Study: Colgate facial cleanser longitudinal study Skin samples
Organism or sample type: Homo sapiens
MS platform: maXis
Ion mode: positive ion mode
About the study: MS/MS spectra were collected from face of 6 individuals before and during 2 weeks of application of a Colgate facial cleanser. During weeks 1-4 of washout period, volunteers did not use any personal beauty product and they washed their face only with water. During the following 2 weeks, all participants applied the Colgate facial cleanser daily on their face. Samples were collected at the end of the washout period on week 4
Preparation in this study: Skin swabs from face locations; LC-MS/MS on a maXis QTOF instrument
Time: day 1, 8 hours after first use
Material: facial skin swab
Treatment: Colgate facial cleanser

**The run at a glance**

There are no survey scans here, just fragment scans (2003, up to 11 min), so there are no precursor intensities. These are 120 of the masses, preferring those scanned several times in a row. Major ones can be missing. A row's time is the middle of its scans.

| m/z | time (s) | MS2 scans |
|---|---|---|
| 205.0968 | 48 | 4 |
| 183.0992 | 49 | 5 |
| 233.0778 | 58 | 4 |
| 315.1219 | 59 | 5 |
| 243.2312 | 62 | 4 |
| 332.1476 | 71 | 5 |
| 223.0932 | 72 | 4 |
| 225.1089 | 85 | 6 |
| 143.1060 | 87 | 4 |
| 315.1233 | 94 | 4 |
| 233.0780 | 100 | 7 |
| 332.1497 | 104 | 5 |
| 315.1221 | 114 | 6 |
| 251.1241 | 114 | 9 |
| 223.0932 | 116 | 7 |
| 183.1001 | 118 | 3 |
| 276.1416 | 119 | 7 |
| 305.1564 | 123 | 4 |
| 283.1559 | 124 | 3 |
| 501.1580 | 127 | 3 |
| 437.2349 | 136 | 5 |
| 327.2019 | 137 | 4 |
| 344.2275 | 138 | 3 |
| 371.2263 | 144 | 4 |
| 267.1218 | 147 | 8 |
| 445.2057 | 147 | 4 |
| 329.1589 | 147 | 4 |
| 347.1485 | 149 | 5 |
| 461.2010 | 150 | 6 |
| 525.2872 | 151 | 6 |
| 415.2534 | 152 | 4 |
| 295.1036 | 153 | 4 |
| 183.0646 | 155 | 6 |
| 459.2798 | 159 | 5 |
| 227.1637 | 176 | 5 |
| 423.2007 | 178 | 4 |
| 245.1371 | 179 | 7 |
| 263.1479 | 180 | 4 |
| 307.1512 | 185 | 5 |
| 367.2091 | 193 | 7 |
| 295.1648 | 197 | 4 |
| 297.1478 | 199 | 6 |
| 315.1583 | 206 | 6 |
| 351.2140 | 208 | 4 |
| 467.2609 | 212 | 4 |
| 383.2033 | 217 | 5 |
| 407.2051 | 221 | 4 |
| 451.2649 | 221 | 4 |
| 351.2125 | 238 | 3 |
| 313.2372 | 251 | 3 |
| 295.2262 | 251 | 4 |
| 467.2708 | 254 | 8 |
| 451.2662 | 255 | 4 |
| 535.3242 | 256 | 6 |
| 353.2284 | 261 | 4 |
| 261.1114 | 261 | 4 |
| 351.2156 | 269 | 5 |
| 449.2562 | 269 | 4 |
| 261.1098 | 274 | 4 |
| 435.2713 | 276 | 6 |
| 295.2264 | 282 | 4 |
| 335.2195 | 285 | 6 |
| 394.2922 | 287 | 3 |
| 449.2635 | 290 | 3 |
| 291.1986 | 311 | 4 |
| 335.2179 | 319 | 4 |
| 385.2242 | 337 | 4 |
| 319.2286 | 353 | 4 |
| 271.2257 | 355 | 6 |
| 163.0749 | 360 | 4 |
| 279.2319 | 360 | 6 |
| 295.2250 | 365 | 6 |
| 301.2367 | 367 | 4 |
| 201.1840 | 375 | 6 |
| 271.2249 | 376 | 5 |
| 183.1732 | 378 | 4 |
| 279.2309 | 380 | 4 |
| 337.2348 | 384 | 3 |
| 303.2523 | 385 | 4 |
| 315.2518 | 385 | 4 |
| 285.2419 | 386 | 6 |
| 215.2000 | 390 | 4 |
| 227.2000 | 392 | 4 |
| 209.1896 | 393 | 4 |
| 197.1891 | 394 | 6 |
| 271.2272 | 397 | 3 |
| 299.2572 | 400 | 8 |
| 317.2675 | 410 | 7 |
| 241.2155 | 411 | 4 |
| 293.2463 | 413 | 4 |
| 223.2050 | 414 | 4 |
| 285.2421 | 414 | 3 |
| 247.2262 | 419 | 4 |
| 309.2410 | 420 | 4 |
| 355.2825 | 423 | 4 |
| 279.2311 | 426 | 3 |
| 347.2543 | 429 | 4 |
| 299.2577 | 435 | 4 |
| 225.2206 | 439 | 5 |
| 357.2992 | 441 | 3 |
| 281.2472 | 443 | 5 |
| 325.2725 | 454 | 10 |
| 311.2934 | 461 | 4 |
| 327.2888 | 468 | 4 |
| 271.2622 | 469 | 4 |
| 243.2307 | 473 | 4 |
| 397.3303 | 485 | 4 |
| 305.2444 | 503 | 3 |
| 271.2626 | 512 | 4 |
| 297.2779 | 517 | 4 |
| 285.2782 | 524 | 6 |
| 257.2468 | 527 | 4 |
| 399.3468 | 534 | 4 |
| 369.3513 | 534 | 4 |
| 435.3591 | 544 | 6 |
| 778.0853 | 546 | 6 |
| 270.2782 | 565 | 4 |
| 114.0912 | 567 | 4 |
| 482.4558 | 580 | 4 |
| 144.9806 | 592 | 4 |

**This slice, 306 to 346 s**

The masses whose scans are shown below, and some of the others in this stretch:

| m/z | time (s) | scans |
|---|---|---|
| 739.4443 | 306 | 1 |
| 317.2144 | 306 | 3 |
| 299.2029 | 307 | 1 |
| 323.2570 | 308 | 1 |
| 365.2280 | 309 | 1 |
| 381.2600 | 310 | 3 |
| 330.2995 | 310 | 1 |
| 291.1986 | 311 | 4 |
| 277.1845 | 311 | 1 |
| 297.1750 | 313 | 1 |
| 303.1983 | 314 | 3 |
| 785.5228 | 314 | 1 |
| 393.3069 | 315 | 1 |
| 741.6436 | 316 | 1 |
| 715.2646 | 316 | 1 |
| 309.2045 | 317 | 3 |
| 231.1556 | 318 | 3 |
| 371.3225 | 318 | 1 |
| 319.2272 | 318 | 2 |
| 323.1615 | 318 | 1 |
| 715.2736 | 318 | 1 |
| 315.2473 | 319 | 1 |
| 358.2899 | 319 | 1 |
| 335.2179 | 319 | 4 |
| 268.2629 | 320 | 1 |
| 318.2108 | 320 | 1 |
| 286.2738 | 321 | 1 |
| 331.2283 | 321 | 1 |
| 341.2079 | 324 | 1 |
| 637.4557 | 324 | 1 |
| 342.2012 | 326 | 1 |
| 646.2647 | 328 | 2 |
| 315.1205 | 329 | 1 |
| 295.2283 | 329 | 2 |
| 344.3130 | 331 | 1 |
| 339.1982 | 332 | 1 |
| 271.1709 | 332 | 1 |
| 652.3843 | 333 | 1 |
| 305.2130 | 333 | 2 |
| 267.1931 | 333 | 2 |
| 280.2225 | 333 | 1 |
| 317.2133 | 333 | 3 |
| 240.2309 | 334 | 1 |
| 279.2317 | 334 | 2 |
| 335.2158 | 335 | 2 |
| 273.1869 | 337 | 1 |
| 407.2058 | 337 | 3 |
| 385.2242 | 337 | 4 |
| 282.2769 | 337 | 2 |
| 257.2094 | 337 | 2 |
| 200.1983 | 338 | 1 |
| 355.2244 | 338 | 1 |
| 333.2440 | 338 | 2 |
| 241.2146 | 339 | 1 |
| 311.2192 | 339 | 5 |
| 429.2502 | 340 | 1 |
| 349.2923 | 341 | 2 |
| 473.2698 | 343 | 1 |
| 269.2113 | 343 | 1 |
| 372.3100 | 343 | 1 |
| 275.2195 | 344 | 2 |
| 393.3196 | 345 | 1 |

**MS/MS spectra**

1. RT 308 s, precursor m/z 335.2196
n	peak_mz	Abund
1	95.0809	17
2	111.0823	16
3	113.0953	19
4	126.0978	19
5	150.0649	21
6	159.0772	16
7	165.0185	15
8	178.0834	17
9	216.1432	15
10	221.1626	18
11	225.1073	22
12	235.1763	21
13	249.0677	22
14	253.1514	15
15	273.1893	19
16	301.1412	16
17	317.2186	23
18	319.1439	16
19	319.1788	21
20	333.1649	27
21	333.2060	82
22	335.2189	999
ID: Tentative composition C20H31O4+. A better scan would help confirm this.

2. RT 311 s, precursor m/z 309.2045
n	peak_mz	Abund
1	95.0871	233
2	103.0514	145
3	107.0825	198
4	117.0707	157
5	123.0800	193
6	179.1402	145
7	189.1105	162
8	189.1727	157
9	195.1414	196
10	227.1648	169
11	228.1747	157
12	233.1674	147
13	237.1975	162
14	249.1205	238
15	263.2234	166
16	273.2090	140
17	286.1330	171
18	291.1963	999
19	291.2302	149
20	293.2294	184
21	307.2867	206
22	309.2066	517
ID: Tentative composition C18H29O4+. Some main peaks are unassigned, so the spectrum may be mixed.

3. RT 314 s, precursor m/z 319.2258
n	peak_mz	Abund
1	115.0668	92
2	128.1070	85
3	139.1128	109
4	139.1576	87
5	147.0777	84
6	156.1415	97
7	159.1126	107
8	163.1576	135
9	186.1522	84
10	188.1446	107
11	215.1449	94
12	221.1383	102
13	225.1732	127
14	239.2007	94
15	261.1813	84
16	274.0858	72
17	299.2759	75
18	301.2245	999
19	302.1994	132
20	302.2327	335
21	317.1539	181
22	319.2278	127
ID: Composition C18H32NaO3+; not identified further. Another ion of the same compound would help confirm this. Some main peaks are unassigned, so the spectrum may be mixed.

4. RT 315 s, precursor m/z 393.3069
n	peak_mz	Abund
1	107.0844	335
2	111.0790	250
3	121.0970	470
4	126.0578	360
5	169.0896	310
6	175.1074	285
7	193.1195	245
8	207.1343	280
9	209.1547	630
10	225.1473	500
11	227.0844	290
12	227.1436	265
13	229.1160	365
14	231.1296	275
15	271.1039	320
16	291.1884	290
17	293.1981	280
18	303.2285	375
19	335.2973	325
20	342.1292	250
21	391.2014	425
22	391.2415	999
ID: Tentative composition C21H42N2NaO3+. A better scan would help confirm this.

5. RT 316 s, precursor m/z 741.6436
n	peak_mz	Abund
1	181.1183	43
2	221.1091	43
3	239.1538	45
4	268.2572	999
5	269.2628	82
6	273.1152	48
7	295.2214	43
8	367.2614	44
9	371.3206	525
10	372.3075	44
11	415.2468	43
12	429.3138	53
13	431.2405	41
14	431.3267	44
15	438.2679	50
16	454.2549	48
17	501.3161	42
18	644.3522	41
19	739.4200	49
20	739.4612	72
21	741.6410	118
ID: Tentative composition C42H85N4O6+. A better scan would help confirm this. Some main peaks are unassigned, so the spectrum may be mixed.

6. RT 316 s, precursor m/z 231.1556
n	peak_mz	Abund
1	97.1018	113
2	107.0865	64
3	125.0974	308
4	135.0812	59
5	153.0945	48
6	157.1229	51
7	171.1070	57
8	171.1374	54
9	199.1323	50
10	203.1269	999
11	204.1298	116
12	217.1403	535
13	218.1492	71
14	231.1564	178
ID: No formula scored well. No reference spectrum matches.

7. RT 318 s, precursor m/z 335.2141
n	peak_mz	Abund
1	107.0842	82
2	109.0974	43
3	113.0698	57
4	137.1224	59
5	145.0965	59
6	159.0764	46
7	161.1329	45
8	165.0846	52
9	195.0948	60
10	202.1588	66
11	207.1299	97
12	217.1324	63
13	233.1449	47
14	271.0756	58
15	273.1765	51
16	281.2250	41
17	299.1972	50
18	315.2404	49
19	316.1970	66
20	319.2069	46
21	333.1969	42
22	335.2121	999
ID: Fragments with one fitting formula: 161.1329 C12H17+. No formula scored well. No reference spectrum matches.

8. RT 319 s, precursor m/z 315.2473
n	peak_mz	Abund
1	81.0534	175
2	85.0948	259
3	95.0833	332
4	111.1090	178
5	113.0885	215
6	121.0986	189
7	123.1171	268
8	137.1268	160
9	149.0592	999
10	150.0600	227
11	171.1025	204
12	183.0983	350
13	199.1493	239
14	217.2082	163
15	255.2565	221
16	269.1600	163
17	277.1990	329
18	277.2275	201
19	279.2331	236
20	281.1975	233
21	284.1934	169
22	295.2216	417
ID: Fragments with one fitting formula: 123.1171 C9H15+. No formula scored well. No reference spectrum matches.

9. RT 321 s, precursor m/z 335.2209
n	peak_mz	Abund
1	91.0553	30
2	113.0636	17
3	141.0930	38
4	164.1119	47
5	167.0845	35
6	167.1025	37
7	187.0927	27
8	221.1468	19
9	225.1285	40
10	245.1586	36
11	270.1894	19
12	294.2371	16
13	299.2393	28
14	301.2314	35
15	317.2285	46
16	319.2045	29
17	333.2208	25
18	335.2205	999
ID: Tentative composition C20H31O4+. A better scan would help confirm this.

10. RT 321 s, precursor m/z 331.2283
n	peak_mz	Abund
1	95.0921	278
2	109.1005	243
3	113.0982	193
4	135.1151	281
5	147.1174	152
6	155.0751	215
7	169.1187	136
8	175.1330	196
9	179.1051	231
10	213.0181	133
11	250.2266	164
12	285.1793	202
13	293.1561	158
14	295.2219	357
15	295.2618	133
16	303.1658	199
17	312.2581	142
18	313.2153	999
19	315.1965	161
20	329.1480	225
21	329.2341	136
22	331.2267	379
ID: Tentative composition C21H31O3+. This spectrum alone may not be enough to confirm it. Some main peaks are unassigned, so the spectrum may be mixed.

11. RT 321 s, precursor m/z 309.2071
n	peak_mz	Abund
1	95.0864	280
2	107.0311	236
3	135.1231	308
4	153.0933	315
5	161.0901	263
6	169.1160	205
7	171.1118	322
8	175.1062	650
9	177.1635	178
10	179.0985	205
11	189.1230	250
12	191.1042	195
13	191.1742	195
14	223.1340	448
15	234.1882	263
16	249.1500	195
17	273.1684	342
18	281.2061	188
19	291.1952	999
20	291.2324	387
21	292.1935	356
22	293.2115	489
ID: Composition C18H29O4+; not identified further. A better scan would help confirm this. Some main peaks are unassigned, so the spectrum may be mixed.

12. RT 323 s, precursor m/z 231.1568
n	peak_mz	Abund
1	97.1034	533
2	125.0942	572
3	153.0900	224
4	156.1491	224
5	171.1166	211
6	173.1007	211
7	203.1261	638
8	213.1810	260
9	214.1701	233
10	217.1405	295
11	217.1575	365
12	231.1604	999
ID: Composition C12H23O4+; not identified further. A better scan would help confirm this. Some main peaks are unassigned, so the spectrum may be mixed.

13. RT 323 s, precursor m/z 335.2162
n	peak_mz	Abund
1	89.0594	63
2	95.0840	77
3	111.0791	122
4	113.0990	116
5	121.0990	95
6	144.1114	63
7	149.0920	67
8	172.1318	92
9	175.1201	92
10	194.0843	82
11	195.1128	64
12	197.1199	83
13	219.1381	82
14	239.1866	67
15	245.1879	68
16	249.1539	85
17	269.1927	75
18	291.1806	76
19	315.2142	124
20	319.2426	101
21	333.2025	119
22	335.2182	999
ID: Tentative composition C18H32NaO4+. A better scan would help confirm this.

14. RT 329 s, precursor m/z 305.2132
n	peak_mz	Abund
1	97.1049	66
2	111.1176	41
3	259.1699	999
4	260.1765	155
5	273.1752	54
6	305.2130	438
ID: Tentative composition C19H29O3+. A better scan would help confirm this.
Peaks: 111.1176 = C8H15+ loss of C11H14O3; 259.1699 = C17H23O2+ loss of C2H6O; 305.2130 = C19H29O3+ (precursor)

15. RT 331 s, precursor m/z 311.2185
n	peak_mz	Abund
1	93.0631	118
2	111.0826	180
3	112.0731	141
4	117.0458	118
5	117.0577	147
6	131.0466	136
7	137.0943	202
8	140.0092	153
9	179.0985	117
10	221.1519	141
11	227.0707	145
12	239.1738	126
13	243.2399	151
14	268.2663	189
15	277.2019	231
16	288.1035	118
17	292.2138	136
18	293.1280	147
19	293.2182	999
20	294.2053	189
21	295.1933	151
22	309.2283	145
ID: Tentative composition C18H31O4+. A better scan would help confirm this. Some main peaks are unassigned, so the spectrum may be mixed.

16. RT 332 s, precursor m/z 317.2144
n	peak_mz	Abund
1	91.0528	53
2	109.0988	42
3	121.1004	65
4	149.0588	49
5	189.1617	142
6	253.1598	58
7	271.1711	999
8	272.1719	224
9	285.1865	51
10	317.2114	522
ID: Precursor loses C2H6O to 271.1711. Candidate ion formulas, none certain: C17H33O3S+, score 0.25. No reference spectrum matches.

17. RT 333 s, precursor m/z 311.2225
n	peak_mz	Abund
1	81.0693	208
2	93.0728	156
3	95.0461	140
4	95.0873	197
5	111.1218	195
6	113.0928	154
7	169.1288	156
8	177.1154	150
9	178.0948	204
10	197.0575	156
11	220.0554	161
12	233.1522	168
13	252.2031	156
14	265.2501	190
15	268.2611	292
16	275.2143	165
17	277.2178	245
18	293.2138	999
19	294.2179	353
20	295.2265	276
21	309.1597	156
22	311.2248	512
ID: Precursor loses H2O to 293.2138. No formula scored well. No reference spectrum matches.

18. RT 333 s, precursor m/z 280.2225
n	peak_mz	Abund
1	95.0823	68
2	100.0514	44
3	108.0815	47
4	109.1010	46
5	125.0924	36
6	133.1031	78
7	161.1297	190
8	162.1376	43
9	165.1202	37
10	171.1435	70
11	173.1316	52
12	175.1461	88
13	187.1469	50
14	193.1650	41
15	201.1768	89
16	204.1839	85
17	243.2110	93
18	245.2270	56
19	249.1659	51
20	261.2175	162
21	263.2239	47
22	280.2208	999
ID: No formula scored well. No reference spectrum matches.

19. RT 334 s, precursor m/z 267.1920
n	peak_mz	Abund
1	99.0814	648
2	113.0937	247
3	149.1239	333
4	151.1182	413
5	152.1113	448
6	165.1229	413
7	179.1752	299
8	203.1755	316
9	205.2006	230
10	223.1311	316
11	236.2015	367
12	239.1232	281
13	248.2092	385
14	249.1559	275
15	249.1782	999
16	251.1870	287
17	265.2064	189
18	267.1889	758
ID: Precursor loses CH2O2 + H2O to 203.1755. Fragments with one fitting formula: 99.0814 C6H11O+. No formula scored well. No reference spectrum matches.

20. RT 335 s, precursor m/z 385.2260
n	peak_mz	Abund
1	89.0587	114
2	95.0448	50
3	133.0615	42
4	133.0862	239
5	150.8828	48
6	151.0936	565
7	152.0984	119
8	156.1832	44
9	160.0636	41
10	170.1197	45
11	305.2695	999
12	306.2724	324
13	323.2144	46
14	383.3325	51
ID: Ion C17H37O7S+, likely [M+H]+ of C17H36O7S; structure open. A better scan would help confirm this.
Peaks: 89.0587 = C4H9O2+; 133.0862 = C6H13O3+; 305.2695 = C17H37O4+ loss of SO3
Chance of each structure for C17H36O7S [M+H]+: 2-[2-(2-undecoxyethoxy)ethoxy]ethyl hydrogen sulfate, CCCCCCCCCCCOCCOCCOCCOS(=O)(=O)O: 47%; something else: 53%

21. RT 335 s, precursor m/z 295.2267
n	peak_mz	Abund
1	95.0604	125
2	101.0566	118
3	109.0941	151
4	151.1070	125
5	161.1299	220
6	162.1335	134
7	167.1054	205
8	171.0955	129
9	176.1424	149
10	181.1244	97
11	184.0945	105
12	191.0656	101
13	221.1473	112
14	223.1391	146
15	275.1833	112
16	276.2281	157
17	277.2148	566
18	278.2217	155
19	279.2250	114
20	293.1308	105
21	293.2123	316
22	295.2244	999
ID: Ion C18H31O3+, likely [M+H]+ of C18H30O3; structure open.

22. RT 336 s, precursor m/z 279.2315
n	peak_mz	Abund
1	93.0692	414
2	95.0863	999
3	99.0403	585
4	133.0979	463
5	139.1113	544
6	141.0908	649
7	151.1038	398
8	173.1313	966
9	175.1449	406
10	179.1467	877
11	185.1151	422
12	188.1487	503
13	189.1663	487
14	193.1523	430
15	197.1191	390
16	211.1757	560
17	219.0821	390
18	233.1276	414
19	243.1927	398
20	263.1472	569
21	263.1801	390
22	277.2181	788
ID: Tentative composition C18H31O2+. Some main peaks are unassigned, so the spectrum may be mixed.

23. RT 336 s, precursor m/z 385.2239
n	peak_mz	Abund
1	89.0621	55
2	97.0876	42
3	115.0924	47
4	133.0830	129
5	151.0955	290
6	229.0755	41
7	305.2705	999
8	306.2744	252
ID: Tentatively 2-[2-(2-undecoxyethoxy)ethoxy]ethyl hydrogen sulfate, CCCCCCCCCCCOCCOCCOCCOS(=O)(=O)O or a related isomer (C17H36O7S, [M+H]+). Likely class: Organic sulfuric acids and derivatives. A better scan would help confirm this.
Peaks: 151.0955 = C6H15O4+; 229.0755 = C7H17O6S+ loss of C10H20O; 305.2705 = C17H37O4+ loss of SO3

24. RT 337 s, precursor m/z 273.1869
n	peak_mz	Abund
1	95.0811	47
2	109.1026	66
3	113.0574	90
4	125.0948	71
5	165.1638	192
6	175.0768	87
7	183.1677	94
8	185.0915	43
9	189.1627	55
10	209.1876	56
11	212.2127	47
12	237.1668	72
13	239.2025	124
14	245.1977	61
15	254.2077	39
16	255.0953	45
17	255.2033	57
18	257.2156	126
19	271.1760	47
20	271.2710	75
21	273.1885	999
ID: Precursor loses 2 H2O to 237.1668. Fragments with one fitting formula: 165.1638 C12H21+. No formula scored well. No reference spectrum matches.

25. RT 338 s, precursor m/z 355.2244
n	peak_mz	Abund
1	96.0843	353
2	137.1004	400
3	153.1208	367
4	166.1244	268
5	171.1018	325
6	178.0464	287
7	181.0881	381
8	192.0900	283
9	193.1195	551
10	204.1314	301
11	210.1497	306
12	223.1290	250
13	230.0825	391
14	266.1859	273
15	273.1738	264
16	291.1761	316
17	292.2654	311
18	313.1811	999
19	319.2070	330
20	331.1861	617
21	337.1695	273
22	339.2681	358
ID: No formula scored well. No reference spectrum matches.

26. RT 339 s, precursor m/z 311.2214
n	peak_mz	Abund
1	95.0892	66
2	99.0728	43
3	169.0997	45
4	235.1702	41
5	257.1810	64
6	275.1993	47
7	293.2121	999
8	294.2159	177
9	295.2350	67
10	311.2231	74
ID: Ion C18H31O4+, likely [M+H]+ of C18H30O4; structure open.
Peaks: 169.0997 = C13H13+; 235.1702 = C15H23O2+ loss of C3H8O2; 275.1993 = C18H27O2+ loss of 2 H2O; 293.2121 = C18H29O3+ loss of H2O; 311.2231 = C18H31O4+ (precursor)

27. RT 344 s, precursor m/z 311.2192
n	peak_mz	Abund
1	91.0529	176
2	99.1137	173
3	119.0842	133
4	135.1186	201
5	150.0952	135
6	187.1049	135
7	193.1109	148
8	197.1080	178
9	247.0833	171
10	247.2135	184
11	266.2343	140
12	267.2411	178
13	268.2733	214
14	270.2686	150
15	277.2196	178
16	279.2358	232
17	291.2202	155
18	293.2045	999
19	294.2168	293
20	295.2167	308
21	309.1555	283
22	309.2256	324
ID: Composition C18H31O4+; not identified further. A better scan would help confirm this. Some main peaks are unassigned, so the spectrum may be mixed.

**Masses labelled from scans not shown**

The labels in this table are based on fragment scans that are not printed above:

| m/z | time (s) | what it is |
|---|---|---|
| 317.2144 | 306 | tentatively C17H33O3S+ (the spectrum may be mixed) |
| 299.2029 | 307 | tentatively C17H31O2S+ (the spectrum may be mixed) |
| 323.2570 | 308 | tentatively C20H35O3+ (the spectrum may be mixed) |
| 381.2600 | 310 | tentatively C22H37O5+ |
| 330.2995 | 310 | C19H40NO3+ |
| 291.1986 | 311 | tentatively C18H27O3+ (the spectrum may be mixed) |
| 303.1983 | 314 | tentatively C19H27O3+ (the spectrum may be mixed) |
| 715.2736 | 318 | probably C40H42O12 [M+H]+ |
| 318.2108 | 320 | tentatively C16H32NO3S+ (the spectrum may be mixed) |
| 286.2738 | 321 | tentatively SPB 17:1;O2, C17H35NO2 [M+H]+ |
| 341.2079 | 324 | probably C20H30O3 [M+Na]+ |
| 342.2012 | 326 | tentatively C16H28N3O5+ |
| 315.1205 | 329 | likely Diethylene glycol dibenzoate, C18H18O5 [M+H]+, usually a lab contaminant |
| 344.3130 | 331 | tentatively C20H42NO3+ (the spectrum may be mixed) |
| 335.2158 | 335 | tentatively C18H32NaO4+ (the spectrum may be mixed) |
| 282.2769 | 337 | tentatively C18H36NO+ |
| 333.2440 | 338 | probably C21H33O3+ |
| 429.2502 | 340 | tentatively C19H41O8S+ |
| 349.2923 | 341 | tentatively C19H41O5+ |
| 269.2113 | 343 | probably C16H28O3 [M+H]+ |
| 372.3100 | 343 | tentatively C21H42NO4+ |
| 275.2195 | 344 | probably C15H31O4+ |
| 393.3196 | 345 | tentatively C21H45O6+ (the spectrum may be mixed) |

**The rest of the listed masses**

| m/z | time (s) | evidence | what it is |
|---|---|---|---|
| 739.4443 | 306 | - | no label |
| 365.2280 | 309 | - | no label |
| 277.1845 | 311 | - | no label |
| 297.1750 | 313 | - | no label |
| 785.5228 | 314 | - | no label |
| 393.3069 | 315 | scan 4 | tentatively C21H42N2NaO3+ |
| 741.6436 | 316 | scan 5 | tentatively C42H85N4O6+ (the spectrum may be mixed) |
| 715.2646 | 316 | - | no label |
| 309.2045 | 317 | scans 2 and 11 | tentatively C18H29O4+ (the spectrum may be mixed) |
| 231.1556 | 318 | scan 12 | probably C12H23O4+ (the spectrum may be mixed) |
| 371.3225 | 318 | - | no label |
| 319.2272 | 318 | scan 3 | probably C18H32NaO3+ (the spectrum may be mixed) |
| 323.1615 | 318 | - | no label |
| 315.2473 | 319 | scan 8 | no label |
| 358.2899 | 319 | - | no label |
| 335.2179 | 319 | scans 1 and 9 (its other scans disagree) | tentatively C20H31O4+ |
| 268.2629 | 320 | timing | probably [M+H-H2O]+ of the molecule that gives 286.2738 (tentatively SPB 17:1;O2) |
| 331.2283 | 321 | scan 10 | tentatively C21H31O3+ (the spectrum may be mixed) |
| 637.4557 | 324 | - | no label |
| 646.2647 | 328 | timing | probably [2M+NH4]+ of the molecule that gives 315.1205 (likely Diethylene glycol dibenzoate), usually a lab contaminant |
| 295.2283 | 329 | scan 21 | probably C18H30O3 [M+H]+ |
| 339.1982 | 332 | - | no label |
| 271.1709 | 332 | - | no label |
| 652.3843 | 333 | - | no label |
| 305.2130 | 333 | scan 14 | tentatively C19H29O3+ |
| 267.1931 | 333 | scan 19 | no label |
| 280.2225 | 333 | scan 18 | no label |
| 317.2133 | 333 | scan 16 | no label |
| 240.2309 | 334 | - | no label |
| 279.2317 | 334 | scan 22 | tentatively C18H31O2+ (the spectrum may be mixed) |
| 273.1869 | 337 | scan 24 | no label |
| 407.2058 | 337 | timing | probably [M+Na]+ of the molecule that gives 385.2242 (C17H36O7S), usually a lab contaminant |
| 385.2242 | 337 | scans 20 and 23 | tentatively 2-[2-(2-undecoxyethoxy)ethoxy]ethyl hydrogen sulfate or an isomer, C17H36O7S [M+H]+, usually a lab contaminant |
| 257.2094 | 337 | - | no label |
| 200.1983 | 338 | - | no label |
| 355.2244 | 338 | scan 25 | no label |
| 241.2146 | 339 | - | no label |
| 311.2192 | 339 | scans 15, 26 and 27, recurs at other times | probably C18H30O4 [M+H]+ (perhaps background, or a peak's tail) |
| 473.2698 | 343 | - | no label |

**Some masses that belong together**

- At 321 s, 2 masses probably come from one molecule, tentatively SPB 17:1;O2 (C17H35NO2): 286.2738 [M+H]+ and 268.2629 [M+H-H2O]+.
- At 329 s, 2 masses probably come from one molecule, likely Diethylene glycol dibenzoate (C18H18O5), usually a lab contaminant: 315.1205 [M+H]+ and 646.2647 [2M+NH4]+.
- At 337 s, 2 masses probably come from one molecule, tentatively 2-[2-(2-undecoxyethoxy)ethoxy]ethyl hydrogen sulfate or an isomer (C17H36O7S), usually a lab contaminant: 385.2242 [M+H]+ and 407.2058 [M+Na]+.